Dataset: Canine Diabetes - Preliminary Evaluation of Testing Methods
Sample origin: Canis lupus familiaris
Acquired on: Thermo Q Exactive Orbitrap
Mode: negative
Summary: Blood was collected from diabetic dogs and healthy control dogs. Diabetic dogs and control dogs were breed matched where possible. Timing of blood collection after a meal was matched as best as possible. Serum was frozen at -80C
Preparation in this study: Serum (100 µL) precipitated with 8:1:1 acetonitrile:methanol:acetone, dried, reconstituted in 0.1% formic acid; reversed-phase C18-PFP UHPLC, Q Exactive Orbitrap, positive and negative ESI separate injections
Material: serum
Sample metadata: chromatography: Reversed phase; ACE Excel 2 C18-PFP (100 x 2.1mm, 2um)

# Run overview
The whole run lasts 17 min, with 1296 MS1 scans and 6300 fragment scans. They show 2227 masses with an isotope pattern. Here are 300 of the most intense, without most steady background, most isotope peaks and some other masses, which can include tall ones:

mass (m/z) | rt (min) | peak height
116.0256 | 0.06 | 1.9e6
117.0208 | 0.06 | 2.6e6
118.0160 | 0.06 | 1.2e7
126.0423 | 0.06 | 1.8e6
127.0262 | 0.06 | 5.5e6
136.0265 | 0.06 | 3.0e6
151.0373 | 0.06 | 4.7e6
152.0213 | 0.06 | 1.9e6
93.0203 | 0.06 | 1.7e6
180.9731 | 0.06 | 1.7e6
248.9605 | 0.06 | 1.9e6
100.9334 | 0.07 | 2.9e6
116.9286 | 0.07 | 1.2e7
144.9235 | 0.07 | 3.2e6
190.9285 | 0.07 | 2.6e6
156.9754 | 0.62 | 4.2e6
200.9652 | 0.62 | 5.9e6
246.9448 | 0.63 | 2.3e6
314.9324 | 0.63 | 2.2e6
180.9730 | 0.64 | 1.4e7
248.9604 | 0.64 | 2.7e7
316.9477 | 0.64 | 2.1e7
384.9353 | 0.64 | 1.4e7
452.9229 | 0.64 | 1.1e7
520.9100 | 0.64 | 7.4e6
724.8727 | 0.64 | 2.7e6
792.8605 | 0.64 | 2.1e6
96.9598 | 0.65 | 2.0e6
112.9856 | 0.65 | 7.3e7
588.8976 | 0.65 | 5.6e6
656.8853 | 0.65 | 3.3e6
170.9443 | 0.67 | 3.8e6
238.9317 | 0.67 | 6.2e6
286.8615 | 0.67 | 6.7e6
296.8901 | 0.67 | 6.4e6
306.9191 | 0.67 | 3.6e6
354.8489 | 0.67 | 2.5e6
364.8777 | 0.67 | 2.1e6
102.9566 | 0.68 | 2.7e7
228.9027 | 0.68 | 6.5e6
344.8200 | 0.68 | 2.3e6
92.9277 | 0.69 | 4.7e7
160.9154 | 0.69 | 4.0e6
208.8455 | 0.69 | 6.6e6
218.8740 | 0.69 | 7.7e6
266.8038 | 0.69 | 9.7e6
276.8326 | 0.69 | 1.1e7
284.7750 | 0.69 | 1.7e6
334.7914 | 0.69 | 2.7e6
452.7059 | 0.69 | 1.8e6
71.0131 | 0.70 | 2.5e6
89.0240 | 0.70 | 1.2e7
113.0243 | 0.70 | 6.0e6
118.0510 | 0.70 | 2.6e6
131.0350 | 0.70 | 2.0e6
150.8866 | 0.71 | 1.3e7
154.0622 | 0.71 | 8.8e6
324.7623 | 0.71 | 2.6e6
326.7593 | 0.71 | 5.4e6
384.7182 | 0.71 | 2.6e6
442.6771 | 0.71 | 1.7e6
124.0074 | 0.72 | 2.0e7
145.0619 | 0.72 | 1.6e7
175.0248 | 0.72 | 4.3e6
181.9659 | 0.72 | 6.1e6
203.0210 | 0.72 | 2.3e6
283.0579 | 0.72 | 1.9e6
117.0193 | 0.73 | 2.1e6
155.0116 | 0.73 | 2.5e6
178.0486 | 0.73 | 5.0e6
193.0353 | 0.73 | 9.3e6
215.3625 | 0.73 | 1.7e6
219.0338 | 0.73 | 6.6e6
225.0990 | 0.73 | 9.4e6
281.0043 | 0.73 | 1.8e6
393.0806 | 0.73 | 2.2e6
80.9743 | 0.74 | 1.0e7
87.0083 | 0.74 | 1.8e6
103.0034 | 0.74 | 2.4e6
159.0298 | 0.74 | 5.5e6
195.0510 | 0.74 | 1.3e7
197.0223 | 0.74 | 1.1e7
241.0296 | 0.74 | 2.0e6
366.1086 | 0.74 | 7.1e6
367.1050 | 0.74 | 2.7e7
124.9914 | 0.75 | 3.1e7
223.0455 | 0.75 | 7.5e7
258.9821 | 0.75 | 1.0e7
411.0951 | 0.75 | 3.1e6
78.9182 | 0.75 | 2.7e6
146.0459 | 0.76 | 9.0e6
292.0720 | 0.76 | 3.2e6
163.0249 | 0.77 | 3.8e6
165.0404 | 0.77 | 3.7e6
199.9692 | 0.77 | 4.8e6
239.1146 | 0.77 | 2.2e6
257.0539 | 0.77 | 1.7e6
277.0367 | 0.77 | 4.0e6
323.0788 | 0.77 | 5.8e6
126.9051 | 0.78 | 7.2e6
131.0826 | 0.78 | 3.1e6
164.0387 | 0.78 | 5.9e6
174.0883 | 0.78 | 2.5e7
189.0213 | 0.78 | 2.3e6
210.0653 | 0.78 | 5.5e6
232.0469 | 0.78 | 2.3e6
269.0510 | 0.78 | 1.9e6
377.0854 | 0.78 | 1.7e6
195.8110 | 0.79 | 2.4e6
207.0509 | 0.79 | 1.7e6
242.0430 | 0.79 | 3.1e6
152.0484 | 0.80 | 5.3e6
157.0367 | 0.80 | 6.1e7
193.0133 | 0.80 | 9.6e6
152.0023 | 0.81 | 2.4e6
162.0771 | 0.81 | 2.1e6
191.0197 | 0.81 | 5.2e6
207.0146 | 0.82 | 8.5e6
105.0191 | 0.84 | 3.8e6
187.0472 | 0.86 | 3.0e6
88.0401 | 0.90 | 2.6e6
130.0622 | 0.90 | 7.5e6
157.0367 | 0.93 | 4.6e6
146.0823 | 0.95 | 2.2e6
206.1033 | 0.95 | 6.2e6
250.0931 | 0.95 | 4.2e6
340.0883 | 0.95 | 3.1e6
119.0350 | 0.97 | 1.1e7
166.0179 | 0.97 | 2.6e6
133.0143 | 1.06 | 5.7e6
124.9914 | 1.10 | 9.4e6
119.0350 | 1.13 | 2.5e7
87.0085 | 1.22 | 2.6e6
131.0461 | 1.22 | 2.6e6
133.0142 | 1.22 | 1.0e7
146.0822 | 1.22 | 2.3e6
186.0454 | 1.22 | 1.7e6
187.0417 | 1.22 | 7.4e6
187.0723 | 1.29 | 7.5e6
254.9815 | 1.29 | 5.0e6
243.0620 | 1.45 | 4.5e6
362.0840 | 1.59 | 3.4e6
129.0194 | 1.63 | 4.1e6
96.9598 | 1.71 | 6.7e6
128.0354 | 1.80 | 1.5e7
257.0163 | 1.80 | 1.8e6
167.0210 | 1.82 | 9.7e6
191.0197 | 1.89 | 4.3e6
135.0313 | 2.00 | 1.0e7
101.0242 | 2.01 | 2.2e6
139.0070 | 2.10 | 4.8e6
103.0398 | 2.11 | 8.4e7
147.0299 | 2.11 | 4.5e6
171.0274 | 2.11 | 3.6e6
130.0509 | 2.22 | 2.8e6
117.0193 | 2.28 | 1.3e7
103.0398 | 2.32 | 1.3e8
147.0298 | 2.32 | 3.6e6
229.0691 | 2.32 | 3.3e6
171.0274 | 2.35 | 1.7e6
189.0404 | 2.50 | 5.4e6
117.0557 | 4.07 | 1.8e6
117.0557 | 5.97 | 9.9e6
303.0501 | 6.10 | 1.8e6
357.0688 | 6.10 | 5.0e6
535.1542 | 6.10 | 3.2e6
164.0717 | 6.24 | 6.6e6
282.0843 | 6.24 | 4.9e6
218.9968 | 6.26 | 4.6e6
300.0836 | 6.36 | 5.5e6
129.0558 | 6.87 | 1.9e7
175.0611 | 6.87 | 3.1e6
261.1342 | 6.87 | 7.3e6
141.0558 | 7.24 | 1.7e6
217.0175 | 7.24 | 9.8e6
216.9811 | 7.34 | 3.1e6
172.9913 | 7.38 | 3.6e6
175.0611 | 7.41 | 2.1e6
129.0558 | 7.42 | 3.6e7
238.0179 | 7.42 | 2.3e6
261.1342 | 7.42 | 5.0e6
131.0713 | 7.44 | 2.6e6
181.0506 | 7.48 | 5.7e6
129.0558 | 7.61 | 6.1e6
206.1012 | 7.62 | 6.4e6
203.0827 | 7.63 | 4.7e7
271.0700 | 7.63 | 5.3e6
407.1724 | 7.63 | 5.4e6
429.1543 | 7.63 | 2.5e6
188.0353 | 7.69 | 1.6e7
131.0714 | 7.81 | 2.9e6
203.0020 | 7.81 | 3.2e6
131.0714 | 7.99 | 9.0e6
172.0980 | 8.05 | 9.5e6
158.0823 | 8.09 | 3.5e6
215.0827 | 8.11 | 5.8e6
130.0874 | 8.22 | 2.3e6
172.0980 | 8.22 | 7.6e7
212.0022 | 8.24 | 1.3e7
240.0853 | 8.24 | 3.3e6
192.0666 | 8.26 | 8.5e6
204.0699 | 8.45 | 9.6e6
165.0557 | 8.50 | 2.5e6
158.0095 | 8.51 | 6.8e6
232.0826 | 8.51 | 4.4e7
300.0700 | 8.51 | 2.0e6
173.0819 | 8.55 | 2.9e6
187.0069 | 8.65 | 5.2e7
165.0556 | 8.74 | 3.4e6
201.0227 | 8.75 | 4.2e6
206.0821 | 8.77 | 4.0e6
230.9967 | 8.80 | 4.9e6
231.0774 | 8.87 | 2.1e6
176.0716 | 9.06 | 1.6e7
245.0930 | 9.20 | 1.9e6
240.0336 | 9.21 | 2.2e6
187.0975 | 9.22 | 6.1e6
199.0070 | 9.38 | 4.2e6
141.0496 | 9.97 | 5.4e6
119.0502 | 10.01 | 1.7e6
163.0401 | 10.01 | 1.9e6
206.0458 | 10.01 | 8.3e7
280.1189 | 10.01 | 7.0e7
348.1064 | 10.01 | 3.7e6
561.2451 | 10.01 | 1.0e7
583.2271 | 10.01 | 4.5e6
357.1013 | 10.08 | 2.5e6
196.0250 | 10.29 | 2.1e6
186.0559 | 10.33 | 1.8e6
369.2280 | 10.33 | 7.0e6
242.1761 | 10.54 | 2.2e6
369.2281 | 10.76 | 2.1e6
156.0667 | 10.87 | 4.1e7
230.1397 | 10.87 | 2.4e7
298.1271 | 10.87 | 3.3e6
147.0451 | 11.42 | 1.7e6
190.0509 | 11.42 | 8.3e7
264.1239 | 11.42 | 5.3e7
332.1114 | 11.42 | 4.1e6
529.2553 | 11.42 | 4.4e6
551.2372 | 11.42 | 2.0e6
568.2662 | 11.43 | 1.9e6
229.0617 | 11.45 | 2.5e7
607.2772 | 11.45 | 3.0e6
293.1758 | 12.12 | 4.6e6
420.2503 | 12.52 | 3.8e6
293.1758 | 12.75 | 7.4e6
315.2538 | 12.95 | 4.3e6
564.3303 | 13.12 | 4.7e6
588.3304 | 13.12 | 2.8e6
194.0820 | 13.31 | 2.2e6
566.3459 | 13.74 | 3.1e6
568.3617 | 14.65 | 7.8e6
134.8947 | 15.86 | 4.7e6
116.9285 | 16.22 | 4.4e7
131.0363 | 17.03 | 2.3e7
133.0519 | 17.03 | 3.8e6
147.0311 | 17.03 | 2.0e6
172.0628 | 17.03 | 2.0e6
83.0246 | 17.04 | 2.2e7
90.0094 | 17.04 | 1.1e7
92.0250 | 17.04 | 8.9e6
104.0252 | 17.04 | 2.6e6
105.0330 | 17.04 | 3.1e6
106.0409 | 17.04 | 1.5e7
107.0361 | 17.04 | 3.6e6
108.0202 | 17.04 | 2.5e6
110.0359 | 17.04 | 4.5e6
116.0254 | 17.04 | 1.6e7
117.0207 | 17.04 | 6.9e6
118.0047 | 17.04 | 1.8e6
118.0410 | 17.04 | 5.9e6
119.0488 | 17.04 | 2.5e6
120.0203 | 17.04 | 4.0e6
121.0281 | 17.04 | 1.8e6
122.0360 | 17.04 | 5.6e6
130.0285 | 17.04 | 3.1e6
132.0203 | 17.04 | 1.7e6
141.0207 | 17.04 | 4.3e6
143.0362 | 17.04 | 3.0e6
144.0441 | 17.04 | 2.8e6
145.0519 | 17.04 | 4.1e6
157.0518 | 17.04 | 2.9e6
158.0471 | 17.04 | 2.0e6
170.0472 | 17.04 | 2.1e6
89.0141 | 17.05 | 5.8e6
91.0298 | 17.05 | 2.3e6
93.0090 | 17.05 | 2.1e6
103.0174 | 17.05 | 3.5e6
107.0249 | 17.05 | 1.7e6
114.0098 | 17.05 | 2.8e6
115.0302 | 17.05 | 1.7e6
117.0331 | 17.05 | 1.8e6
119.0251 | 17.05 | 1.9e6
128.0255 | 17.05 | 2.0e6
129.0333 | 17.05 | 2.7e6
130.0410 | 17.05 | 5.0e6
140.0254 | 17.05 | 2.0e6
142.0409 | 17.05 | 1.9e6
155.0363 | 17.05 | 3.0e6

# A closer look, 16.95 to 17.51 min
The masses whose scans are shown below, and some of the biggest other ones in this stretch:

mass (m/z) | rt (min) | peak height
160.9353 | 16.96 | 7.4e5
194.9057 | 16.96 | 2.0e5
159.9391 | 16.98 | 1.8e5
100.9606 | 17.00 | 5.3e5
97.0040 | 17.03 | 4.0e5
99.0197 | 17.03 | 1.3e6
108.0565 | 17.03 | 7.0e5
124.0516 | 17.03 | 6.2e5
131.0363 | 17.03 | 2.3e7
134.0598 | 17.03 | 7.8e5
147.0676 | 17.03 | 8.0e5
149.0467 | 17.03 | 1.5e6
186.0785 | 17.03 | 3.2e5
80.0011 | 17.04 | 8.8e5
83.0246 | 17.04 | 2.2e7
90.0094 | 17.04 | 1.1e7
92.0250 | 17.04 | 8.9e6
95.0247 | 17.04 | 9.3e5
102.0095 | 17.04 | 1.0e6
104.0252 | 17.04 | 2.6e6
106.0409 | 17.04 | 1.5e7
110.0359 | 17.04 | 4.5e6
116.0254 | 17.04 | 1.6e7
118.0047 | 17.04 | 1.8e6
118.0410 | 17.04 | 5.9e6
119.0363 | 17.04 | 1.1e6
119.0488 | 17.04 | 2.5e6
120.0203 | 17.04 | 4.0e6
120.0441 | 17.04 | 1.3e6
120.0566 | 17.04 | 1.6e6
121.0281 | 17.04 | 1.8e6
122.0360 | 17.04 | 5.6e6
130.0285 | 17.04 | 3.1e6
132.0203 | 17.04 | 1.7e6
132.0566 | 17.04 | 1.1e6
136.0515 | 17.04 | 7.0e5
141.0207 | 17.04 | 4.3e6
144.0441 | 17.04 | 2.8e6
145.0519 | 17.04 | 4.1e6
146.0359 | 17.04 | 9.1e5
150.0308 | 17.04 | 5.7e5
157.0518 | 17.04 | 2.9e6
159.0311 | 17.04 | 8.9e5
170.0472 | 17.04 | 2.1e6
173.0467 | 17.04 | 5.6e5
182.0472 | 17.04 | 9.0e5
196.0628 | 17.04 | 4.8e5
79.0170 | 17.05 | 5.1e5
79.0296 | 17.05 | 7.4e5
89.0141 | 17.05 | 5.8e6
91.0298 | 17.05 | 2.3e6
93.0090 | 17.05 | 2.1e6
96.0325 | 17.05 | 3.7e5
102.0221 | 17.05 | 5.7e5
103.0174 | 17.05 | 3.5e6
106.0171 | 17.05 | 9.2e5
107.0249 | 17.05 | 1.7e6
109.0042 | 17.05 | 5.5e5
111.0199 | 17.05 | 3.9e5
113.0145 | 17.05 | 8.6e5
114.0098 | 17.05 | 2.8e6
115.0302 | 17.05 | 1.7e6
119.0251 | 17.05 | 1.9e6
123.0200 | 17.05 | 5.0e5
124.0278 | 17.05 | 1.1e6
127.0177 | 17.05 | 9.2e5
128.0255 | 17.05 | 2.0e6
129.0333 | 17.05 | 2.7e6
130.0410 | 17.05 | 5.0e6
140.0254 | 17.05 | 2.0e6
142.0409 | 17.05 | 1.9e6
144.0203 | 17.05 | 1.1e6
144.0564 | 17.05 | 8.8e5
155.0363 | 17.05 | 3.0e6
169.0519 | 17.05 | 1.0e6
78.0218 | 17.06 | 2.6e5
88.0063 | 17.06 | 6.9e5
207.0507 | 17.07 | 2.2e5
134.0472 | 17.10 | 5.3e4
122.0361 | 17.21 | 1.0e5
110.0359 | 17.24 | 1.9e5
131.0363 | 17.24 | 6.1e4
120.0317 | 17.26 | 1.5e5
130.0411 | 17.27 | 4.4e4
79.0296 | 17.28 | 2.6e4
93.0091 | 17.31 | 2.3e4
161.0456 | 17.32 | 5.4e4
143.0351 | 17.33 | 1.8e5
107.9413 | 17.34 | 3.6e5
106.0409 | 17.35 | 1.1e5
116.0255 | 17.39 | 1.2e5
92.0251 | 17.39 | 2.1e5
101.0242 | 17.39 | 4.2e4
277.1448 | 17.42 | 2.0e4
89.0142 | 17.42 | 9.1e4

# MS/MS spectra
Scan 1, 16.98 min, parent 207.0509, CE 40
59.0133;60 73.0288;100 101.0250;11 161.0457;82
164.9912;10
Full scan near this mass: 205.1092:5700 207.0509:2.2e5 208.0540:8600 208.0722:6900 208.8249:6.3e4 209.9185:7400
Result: Composition C7H11O7-; not identified further. (p = 1.00).
Peaks:
  m/z 161.0457 C6H9O5-
  m/z 101.0250 C4H5O3-
  m/z 73.0288 C3H5O2-
  m/z 59.0133 C2H3O2-

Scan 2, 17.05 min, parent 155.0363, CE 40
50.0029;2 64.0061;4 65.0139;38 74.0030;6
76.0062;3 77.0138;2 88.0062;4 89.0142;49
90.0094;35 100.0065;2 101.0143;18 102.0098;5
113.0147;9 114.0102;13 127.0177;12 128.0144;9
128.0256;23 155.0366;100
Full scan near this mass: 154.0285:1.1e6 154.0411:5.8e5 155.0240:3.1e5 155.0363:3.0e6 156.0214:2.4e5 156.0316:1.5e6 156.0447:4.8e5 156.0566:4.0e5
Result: Composition C8H3N4-; not identified further. (p = 0.97).
Peaks:
  m/z 155.0366 C8H3N4- (precursor)
  m/z 90.0094 C4N3-
  m/z 77.0138 C4HN2-

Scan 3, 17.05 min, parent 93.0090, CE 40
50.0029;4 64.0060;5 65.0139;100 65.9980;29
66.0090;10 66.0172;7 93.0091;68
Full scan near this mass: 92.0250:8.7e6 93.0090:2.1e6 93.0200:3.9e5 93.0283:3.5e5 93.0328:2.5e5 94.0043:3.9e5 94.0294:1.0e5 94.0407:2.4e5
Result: Neutral losses: HCN to 65.9980, CO to 65.0139. Formula: undetermined. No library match.

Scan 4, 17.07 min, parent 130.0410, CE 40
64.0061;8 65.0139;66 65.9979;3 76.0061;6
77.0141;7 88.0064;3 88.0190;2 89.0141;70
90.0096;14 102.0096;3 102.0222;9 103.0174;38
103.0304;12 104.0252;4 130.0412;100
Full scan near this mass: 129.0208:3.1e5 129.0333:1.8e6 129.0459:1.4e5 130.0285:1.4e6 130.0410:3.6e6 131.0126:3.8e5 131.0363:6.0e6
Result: C7H4N3-; most likely C7H5N3 as [M-H]-. No structure assigned. (p = 0.95).
Candidates for C7H5N3 [M-H]-, with the chance of each:
  0.30 2-(1,3-dihydropyrrol-2-ylidene)propanedinitrile, N#CC(C#N)=C1CC=CN1
  0.10 2-methylprop-1-ene-1,1,3-tricarbonitrile, CC(CC#N)=C(C#N)C#N
  0.04 but-3-ene-1,1,1-tricarbonitrile, C=CCC(C#N)(C#N)C#N
  0.56 something else
Peaks:
  m/z 130.0412 C7H4N3- (precursor)
  m/z 90.0096 C4N3-
  m/z 77.0141 C4HN2-
  m/z 65.0139 C3HN2-
  m/z 64.0061 C3N2-•

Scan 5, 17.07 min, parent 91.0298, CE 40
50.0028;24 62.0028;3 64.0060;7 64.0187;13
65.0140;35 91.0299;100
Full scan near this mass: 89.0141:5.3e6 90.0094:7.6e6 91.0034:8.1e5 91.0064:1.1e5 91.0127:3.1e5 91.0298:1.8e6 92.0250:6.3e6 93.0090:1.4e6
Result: Ion formula probably C5H3N2-. (p = 0.67).
Candidates for C5H4N2 [M-H]-, with the chance of each:
  0.10 Pyrrole-2-carbonitrile, N#Cc1ccc[nH]1
  0.04 cyclopropane-1,1-dicarbonitrile, N#CC1(C#N)CC1
  0.04 2-ethylidenepropanedinitrile, CC=C(C#N)C#N
  0.82 something else
Peaks:
  m/z 91.0299 C5H3N2- (precursor)
  m/z 65.0140 C3HN2-
  m/z 64.0187 C4H2N-
  m/z 64.0060 C3N2-•
  m/z 62.0028 C4N-
  m/z 50.0028 C3N-

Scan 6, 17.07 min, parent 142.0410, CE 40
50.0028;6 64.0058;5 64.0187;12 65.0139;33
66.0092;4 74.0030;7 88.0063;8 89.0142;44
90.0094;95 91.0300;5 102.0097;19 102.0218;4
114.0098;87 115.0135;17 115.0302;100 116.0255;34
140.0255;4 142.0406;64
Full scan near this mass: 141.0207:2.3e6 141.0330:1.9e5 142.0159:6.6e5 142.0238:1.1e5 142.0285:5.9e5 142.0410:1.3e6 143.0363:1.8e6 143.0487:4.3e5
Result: Composition C8H4N3-; not identified further. (p = 1.00).
Peaks:
  m/z 142.0406 C8H4N3- (precursor)
  m/z 90.0094 C4N3-
  m/z 65.0139 C3HN2-
  m/z 64.0187 C4H2N-
  m/z 50.0028 C3N-

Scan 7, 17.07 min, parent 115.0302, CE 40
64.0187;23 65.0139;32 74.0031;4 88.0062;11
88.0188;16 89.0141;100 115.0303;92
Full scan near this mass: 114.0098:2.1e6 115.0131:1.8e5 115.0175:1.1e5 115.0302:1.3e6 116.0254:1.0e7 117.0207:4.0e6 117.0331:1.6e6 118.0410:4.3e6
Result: C7H3N2-; most likely C7H4N2 as [M-H]-. No structure assigned. (p = 0.74).
Peaks:
  m/z 115.0303 C7H3N2- (precursor)
  m/z 65.0139 C3HN2-

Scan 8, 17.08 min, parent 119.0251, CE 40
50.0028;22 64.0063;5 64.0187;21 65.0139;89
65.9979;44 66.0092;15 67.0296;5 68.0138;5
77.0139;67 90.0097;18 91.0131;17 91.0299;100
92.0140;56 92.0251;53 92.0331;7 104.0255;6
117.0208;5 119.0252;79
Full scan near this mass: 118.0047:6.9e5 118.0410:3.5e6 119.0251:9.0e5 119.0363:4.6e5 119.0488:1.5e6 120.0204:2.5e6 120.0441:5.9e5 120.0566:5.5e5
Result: Composition C6H3N2O-; not identified further. (p = 1.00).
Peaks:
  m/z 91.0299 C5H3N2-
  m/z 77.0139 C4HN2-
  m/z 65.9979 C3NO-
  m/z 65.0139 C3HN2-
  m/z 64.0187 C4H2N-
  m/z 50.0028 C3N-

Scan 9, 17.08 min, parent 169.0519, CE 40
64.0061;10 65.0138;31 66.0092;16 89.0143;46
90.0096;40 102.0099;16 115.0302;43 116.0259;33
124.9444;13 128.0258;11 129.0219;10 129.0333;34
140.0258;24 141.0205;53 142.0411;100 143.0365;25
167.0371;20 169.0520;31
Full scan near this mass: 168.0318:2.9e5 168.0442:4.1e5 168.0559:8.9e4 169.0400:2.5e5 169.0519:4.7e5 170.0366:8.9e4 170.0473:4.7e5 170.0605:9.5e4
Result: Ion formula probably C9H5N4-. (p = 0.78).
Peaks:
  m/z 169.0520 C9H5N4- (precursor)
  m/z 90.0096 C4N3-
  m/z 65.0138 C3HN2-
  m/z 64.0061 C3N2-•

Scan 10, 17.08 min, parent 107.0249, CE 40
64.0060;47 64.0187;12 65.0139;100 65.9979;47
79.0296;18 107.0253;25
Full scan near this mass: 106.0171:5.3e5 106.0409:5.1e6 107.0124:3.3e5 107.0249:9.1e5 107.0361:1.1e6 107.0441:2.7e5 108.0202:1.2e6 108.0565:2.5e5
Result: C5H3N2O-; most likely C5H4N2O as [M-H]-. No structure assigned. (p = 0.96).
Candidates for C5H4N2O [M-H]-, with the chance of each:
  0.11 2-(1-hydroxyethylidene)propanedinitrile, CC(O)=C(C#N)C#N
  0.04 5-methyl-1,2-oxazole-4-carbonitrile, Cc1oncc1C#N
  0.85 something else
Peaks:
  m/z 107.0253 C5H3N2O- (precursor)
  m/z 79.0296 C4H3N2-
  m/z 65.9979 C3NO-
  m/z 65.0139 C3HN2-
  m/z 64.0187 C4H2N-
  m/z 64.0060 C3N2-•

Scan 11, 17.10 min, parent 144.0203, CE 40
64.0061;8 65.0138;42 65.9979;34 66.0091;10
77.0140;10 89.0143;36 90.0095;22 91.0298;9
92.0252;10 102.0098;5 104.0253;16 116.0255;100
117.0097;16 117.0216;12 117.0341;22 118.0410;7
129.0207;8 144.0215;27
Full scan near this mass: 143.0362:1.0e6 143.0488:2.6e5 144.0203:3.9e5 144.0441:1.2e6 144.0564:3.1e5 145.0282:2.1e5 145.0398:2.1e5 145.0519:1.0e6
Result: C7H2N3O-; most likely C7H3N3O as [M-H]-. No structure assigned. (p = 0.96).
Peaks:
  m/z 144.0215 C7H2N3O- (precursor)
  m/z 90.0095 C4N3-
  m/z 77.0140 C4HN2-
  m/z 65.9979 C3NO-

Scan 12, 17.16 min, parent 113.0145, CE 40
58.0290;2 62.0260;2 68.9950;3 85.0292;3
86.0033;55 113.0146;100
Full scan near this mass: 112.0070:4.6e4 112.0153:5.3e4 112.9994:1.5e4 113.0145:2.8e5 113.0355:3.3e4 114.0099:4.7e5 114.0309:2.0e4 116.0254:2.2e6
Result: Ion formula probably C7HN2-. (p = 0.64)

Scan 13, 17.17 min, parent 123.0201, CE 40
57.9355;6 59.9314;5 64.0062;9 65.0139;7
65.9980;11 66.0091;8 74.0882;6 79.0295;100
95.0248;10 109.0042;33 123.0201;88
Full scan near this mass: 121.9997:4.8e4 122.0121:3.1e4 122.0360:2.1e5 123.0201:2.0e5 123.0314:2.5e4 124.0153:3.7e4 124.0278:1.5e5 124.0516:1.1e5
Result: Composition C5H3N2O2-; not identified further. (p = 0.99).
Peaks:
  m/z 123.0201 C5H3N2O2- (precursor)
  m/z 109.0042 C4HN2O2-
  m/z 95.0248 C4H3N2O-
  m/z 79.0295 C4H3N2-
  m/z 65.9980 C3NO-
  m/z 65.0139 C3HN2-

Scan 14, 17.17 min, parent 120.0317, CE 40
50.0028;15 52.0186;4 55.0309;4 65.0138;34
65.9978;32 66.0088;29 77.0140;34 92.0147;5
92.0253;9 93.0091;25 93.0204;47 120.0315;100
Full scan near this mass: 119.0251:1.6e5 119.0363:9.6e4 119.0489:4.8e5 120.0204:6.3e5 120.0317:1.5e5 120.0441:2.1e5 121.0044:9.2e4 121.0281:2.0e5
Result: C4H2N5-; most likely C4H3N5 as [M-H]-. No structure assigned. A better scan would help confirm this. (p = 0.76) The spectrum may be mixed.
Candidates for C4H3N5 [M-H]-, with the chance of each:
  0.29 2H-triazolo[4,5-d]pyrimidine, c1ncc2n[nH]nc2n1
  0.71 something else
Peaks:
  m/z 120.0315 C4H2N5- (precursor)
  m/z 65.0138 C3HN2-

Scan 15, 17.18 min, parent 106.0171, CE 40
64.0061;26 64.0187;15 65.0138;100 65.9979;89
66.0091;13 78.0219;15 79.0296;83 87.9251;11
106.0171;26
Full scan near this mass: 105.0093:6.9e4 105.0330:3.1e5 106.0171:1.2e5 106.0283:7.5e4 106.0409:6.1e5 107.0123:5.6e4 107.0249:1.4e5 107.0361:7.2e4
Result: Formula: undetermined. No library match. The spectrum may be mixed.

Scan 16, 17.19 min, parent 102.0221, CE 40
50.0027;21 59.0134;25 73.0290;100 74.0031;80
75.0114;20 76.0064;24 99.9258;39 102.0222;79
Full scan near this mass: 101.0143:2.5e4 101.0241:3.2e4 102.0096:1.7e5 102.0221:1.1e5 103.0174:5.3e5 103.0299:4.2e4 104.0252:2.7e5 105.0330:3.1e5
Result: Formula: undetermined. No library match. The spectrum may be mixed.

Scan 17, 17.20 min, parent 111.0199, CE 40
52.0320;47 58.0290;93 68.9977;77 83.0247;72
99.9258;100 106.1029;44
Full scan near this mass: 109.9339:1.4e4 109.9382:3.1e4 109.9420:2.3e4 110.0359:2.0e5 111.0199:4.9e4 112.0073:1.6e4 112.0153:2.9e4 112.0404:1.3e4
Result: Ion formula probably C4H3N2O2-. Much of the strong signal is not assigned to this ion.

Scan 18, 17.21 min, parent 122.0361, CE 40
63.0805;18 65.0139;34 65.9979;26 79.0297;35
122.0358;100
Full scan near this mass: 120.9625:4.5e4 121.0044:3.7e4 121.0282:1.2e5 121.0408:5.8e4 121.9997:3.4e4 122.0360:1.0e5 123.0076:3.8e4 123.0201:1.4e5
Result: C5H4N3O-; most likely C5H5N3O as [M-H]-. No structure assigned. (p = 0.98).
Candidates for C5H5N3O [M-H]-, with the chance of each:
  0.37 Pyrazinamide, NC(=O)c1cnccn1
  0.63 something else
Peaks:
  m/z 122.0358 C5H4N3O- (precursor)
  m/z 79.0297 C4H3N2-
  m/z 65.9979 C3NO-
  m/z 65.0139 C3HN2-

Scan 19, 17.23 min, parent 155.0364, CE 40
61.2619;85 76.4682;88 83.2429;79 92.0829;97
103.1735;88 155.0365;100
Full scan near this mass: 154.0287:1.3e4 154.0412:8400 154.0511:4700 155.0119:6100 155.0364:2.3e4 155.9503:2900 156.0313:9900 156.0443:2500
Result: Composition C8H3N4-; not identified further. A better scan would help confirm this. Much of the strong signal is not assigned to this ion.

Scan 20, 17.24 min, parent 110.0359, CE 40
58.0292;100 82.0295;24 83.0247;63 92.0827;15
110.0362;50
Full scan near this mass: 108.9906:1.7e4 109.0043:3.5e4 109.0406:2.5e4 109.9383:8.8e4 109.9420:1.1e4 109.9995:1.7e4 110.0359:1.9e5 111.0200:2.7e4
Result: C4H4N3O-; most likely C4H5N3O as [M-H]-. No structure assigned.

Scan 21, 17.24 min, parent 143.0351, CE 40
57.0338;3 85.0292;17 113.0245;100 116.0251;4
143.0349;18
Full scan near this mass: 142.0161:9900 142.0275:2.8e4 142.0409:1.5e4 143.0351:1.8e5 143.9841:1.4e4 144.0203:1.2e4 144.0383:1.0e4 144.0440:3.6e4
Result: Ion formula probably C6H7O4-. (p = 0.88).
Peaks:
  m/z 143.0349 C6H7O4- (precursor)
  m/z 113.0245 C5H5O3-
  m/z 85.0292 C4H5O2-

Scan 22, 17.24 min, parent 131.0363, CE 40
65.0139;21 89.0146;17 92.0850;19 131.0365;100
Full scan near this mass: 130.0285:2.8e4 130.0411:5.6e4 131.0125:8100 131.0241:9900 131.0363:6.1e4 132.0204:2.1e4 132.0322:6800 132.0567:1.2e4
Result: Composition C6H3N4-; not identified further. A better scan would help confirm this. (p = 0.98).
Peaks:
  m/z 131.0365 C6H3N4- (precursor)
  m/z 65.0139 C3HN2-

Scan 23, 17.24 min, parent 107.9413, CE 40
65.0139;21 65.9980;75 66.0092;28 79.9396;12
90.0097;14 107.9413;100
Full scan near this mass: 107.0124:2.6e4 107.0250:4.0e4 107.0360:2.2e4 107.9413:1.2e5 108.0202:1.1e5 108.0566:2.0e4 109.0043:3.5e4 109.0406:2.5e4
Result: Ion formula probably C2Cl2N-. The spectrum may be mixed.

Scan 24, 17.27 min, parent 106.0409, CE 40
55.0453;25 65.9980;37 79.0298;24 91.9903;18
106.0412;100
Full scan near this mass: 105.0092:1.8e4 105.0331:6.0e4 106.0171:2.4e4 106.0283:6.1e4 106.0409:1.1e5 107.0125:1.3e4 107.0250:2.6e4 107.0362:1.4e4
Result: Composition C5H4N3-; not identified further. A better scan would help confirm this.

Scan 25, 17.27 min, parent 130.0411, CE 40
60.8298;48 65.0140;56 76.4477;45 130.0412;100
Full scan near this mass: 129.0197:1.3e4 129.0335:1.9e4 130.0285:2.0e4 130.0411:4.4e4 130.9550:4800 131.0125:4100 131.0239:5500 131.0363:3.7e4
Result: Ion formula probably C7H4N3-. A better scan would help confirm this.

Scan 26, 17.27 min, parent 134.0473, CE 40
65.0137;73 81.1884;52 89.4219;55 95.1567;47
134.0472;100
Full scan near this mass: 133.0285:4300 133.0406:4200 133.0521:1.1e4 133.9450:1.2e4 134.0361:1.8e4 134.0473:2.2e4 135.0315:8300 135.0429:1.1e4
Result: Ion formula probably C5H4N5-. A better scan would help confirm this. The spectrum may be mixed.

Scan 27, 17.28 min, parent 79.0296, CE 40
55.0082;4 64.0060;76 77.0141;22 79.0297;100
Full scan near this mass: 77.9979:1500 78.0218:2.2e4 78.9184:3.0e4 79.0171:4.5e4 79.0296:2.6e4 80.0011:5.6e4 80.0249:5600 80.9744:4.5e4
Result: Ion formula probably C4H3N2-. (p = 0.73) The spectrum may be mixed.
Peaks:
  m/z 79.0297 C4H3N2- (precursor)
  m/z 64.0060 C3N2-•

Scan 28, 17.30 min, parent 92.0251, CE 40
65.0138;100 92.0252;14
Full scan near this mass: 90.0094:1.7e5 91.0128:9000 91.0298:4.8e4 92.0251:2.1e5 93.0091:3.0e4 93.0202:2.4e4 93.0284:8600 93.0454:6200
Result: C4H2N3-; most likely C4H3N3 as [M-H]-. No structure assigned. (p = 0.97).
Peaks:
  m/z 92.0252 C4H2N3- (precursor)
  m/z 65.0138 C3HN2-

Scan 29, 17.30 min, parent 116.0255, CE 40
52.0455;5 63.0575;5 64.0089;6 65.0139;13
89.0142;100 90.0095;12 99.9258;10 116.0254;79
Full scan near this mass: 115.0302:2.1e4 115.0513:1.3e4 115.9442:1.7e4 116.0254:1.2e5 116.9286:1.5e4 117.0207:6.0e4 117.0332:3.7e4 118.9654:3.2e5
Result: C6H2N3-; most likely C6H3N3 as [M-H]-. No structure assigned. (p = 0.98).
Candidates for C6H3N3 [M-H]-, with the chance of each:
  0.12 prop-1-ene-1,1,3-tricarbonitrile, N#CCC=C(C#N)C#N
  0.03 1H-pyrrole-3,4-dicarbonitrile, N#Cc1c[nH]cc1C#N
  0.03 1H-pyrrole-2,3-dicarbonitrile, N#Cc1cc[nH]c1C#N
  0.82 something else
Peaks:
  m/z 116.0254 C6H2N3- (precursor)
  m/z 90.0095 C4N3-

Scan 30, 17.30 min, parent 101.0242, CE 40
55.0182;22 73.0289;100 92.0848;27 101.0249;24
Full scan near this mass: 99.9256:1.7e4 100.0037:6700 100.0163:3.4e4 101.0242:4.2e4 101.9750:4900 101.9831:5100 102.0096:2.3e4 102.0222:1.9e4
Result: Composition C4H5O3-; not identified further. (p = 0.96).
Peaks:
  m/z 101.0249 C4H5O3- (precursor)
  m/z 73.0289 C3H5O2-
  m/z 55.0182 C3H3O-

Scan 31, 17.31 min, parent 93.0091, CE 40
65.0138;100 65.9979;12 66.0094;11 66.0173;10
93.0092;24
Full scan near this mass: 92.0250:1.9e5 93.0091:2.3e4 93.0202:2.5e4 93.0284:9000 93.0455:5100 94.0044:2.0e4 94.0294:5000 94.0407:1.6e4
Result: C4HN2O-; most likely C4H2N2O as [M-H]-. No structure assigned. A better scan would help confirm this. (p = 0.90) The spectrum may be mixed.
Candidates for C4H2N2O [M-H]-, with the chance of each:
  0.36 2-(hydroxymethylidene)propanedinitrile, N#CC(C#N)=CO
  0.64 something else
Peaks:
  m/z 93.0092 C4HN2O- (precursor)
  m/z 65.9979 C3NO-
  m/z 65.0138 C3HN2-

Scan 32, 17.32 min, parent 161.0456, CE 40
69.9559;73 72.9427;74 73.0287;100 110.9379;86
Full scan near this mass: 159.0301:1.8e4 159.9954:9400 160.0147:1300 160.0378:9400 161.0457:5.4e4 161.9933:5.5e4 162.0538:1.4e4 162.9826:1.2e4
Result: Composition C6H9O5-; not identified further. Another ion of the same compound would help confirm this. Much of the strong signal is not assigned to this ion.

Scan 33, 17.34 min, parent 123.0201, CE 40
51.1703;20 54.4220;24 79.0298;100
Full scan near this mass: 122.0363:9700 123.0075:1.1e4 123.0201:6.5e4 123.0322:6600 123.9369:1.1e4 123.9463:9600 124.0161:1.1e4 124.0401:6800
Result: C5H3N2O2-; most likely C5H4N2O2 as [M-H]-. No structure assigned. A better scan would help confirm this. (p = 0.79).
Peaks:
  m/z 79.0298 C4H3N2-

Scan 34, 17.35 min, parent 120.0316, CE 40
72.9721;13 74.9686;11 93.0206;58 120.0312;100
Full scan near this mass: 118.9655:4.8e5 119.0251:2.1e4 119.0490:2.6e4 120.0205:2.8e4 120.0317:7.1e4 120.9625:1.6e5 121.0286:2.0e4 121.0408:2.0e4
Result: C4H2N5-; most likely C4H3N5 as [M-H]-. No structure assigned. (p = 0.94).
Candidates for C4H3N5 [M-H]-, with the chance of each:
  0.13 2H-triazolo[4,5-d]pyrimidine, c1ncc2n[nH]nc2n1
  0.04 1H-imidazo[4,5-d]imidazol-5-imine, N=C1N=c2nc[nH]c2=N1
  0.04 7H-imidazo[4,5-e][1,2,4]triazine, c1nnc2[nH]cnc2n1
  0.79 something else

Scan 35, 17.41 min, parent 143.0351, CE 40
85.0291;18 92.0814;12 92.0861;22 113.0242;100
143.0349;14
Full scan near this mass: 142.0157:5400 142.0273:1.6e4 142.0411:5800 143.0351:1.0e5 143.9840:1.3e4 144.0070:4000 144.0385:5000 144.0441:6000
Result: Composition C6H7O4-; not identified further. (p = 0.96).
Peaks:
  m/z 143.0349 C6H7O4- (precursor)
  m/z 113.0242 C5H5O3-
  m/z 85.0291 C4H5O2-

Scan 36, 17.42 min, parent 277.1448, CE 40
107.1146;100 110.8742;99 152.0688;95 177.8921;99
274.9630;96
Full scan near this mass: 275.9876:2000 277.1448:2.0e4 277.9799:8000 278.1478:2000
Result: Ion formula probably C16H21O4-. Much of the strong signal is not assigned to this ion.

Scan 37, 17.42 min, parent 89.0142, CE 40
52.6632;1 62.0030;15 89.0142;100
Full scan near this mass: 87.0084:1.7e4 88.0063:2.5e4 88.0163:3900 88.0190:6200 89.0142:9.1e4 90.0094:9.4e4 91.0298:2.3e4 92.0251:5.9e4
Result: Ion formula probably C5HN2-. Possibly formed in the source. (p = 0.85).
Peaks:
  m/z 89.0142 C5HN2- (precursor)
  m/z 62.0030 C4N-

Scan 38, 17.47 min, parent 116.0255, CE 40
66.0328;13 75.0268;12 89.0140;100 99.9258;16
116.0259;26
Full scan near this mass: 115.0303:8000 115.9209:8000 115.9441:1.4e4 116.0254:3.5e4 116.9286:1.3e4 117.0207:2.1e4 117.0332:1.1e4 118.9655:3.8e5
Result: C6H2N3-; most likely C6H3N3 as [M-H]-. No structure assigned. (p = 0.78)

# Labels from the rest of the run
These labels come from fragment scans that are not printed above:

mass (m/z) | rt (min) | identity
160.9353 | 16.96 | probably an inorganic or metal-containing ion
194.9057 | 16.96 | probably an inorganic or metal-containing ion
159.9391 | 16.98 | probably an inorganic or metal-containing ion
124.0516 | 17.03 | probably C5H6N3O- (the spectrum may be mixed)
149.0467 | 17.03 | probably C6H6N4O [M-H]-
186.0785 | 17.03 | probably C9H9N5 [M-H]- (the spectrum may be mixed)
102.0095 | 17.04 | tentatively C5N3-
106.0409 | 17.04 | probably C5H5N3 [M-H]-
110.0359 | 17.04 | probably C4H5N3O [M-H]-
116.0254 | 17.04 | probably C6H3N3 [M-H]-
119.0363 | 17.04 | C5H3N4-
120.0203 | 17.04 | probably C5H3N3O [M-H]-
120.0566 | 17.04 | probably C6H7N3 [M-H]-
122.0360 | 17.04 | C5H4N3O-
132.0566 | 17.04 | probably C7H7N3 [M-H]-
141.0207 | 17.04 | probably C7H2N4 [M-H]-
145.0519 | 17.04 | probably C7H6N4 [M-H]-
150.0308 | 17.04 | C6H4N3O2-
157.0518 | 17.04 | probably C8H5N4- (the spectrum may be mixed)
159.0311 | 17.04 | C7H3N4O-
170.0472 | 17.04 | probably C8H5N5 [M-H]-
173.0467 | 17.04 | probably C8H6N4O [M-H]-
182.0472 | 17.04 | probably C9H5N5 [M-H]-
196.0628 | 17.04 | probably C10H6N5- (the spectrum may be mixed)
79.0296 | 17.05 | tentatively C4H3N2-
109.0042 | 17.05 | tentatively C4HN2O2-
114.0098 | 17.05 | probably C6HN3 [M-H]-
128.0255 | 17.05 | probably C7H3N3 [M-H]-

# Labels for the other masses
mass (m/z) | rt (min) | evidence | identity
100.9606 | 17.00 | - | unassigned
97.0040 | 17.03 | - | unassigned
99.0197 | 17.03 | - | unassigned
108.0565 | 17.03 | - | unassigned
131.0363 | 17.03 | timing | probably [M-H-H2O]- of the molecule that gives 149.0467 (C6H6N4O)
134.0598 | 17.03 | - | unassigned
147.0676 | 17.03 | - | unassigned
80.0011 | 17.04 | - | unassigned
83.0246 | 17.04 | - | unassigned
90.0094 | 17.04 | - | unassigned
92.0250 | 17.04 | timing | probably [M-H-H2O]- of the molecule that gives 110.0359 (C4H5N3O)
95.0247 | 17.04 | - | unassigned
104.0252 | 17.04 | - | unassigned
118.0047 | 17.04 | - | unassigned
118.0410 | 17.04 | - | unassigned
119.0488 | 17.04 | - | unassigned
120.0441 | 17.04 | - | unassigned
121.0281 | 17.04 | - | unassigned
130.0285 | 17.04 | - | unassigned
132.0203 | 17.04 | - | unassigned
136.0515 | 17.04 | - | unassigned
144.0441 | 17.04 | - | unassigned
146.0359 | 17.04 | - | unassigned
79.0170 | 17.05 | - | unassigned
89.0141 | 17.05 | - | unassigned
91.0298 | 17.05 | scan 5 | tentatively C5H3N2-
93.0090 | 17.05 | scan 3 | unassigned
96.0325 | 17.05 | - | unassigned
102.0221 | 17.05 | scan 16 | unassigned
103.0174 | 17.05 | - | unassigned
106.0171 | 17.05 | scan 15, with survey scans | probably an isotope peak of 103.0174
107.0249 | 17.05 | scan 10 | probably C5H4N2O [M-H]-
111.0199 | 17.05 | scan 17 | tentatively C4H3N2O2- (the spectrum may be mixed)
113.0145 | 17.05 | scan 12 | tentatively C7HN2-
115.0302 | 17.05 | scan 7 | probably C7H4N2 [M-H]-
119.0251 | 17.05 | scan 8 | C6H3N2O-
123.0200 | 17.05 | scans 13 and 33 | probably C5H4N2O2 [M-H]-
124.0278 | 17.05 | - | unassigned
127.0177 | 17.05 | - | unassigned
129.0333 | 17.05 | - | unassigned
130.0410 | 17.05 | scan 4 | probably C7H5N3 [M-H]-
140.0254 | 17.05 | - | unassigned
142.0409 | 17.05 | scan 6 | C8H4N3-
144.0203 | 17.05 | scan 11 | probably C7H3N3O [M-H]-
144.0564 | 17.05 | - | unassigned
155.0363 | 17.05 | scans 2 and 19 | C8H3N4-
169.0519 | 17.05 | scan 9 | tentatively C9H5N4-
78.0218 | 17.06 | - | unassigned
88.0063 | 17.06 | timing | probably an in-source fragment of the molecule that gives 115.0302 (C7H4N2)
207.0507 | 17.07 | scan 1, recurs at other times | C7H11O7- (perhaps background, or a peak's tail)
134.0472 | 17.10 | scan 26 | tentatively C5H4N5- (the spectrum may be mixed)
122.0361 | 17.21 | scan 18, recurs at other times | probably C5H5N3O [M-H]- (perhaps background, or a peak's tail)
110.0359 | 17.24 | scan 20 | probably C4H5N3O [M-H]-
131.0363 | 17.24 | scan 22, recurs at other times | probably C6H3N4- (perhaps background, or a peak's tail)
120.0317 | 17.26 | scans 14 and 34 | probably C4H3N5 [M-H]- (the spectrum may be mixed)
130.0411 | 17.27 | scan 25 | tentatively C7H4N3-
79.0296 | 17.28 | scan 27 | tentatively C4H3N2- (the spectrum may be mixed)
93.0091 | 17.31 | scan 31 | probably C4H2N2O [M-H]- (the spectrum may be mixed)
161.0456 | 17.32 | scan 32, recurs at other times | probably C6H9O5- (the spectrum may be mixed) (perhaps background, or a peak's tail)
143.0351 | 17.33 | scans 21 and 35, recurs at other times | tentatively C6H7O4- (perhaps background, or a peak's tail)
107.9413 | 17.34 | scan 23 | tentatively C2Cl2N- (the spectrum may be mixed)
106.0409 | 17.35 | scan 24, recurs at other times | probably C5H4N3- (perhaps background, or a peak's tail)
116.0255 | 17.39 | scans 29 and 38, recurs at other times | probably C6H3N3 [M-H]- (perhaps background, or a peak's tail)
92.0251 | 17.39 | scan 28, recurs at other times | probably C4H3N3 [M-H]- (perhaps background, or a peak's tail)
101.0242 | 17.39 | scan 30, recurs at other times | C4H5O3- (perhaps background, or a peak's tail)
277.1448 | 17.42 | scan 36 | tentatively C16H21O4- (the spectrum may be mixed)
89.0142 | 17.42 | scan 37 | tentatively C5HN2-

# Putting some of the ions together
- At 17.03 min, 2 masses probably come from one molecule, C6H6N4O: 149.0467 [M-H]- and 131.0363 [M-H-H2O]-.
- At 17.04 min, 2 masses probably come from one molecule, C4H5N3O: 110.0359 [M-H]- and 92.0250 [M-H-H2O]-.
- At 17.05 min, 2 masses probably come from one molecule, C7H4N2: 115.0302 [M-H]- and 88.0063 fragment.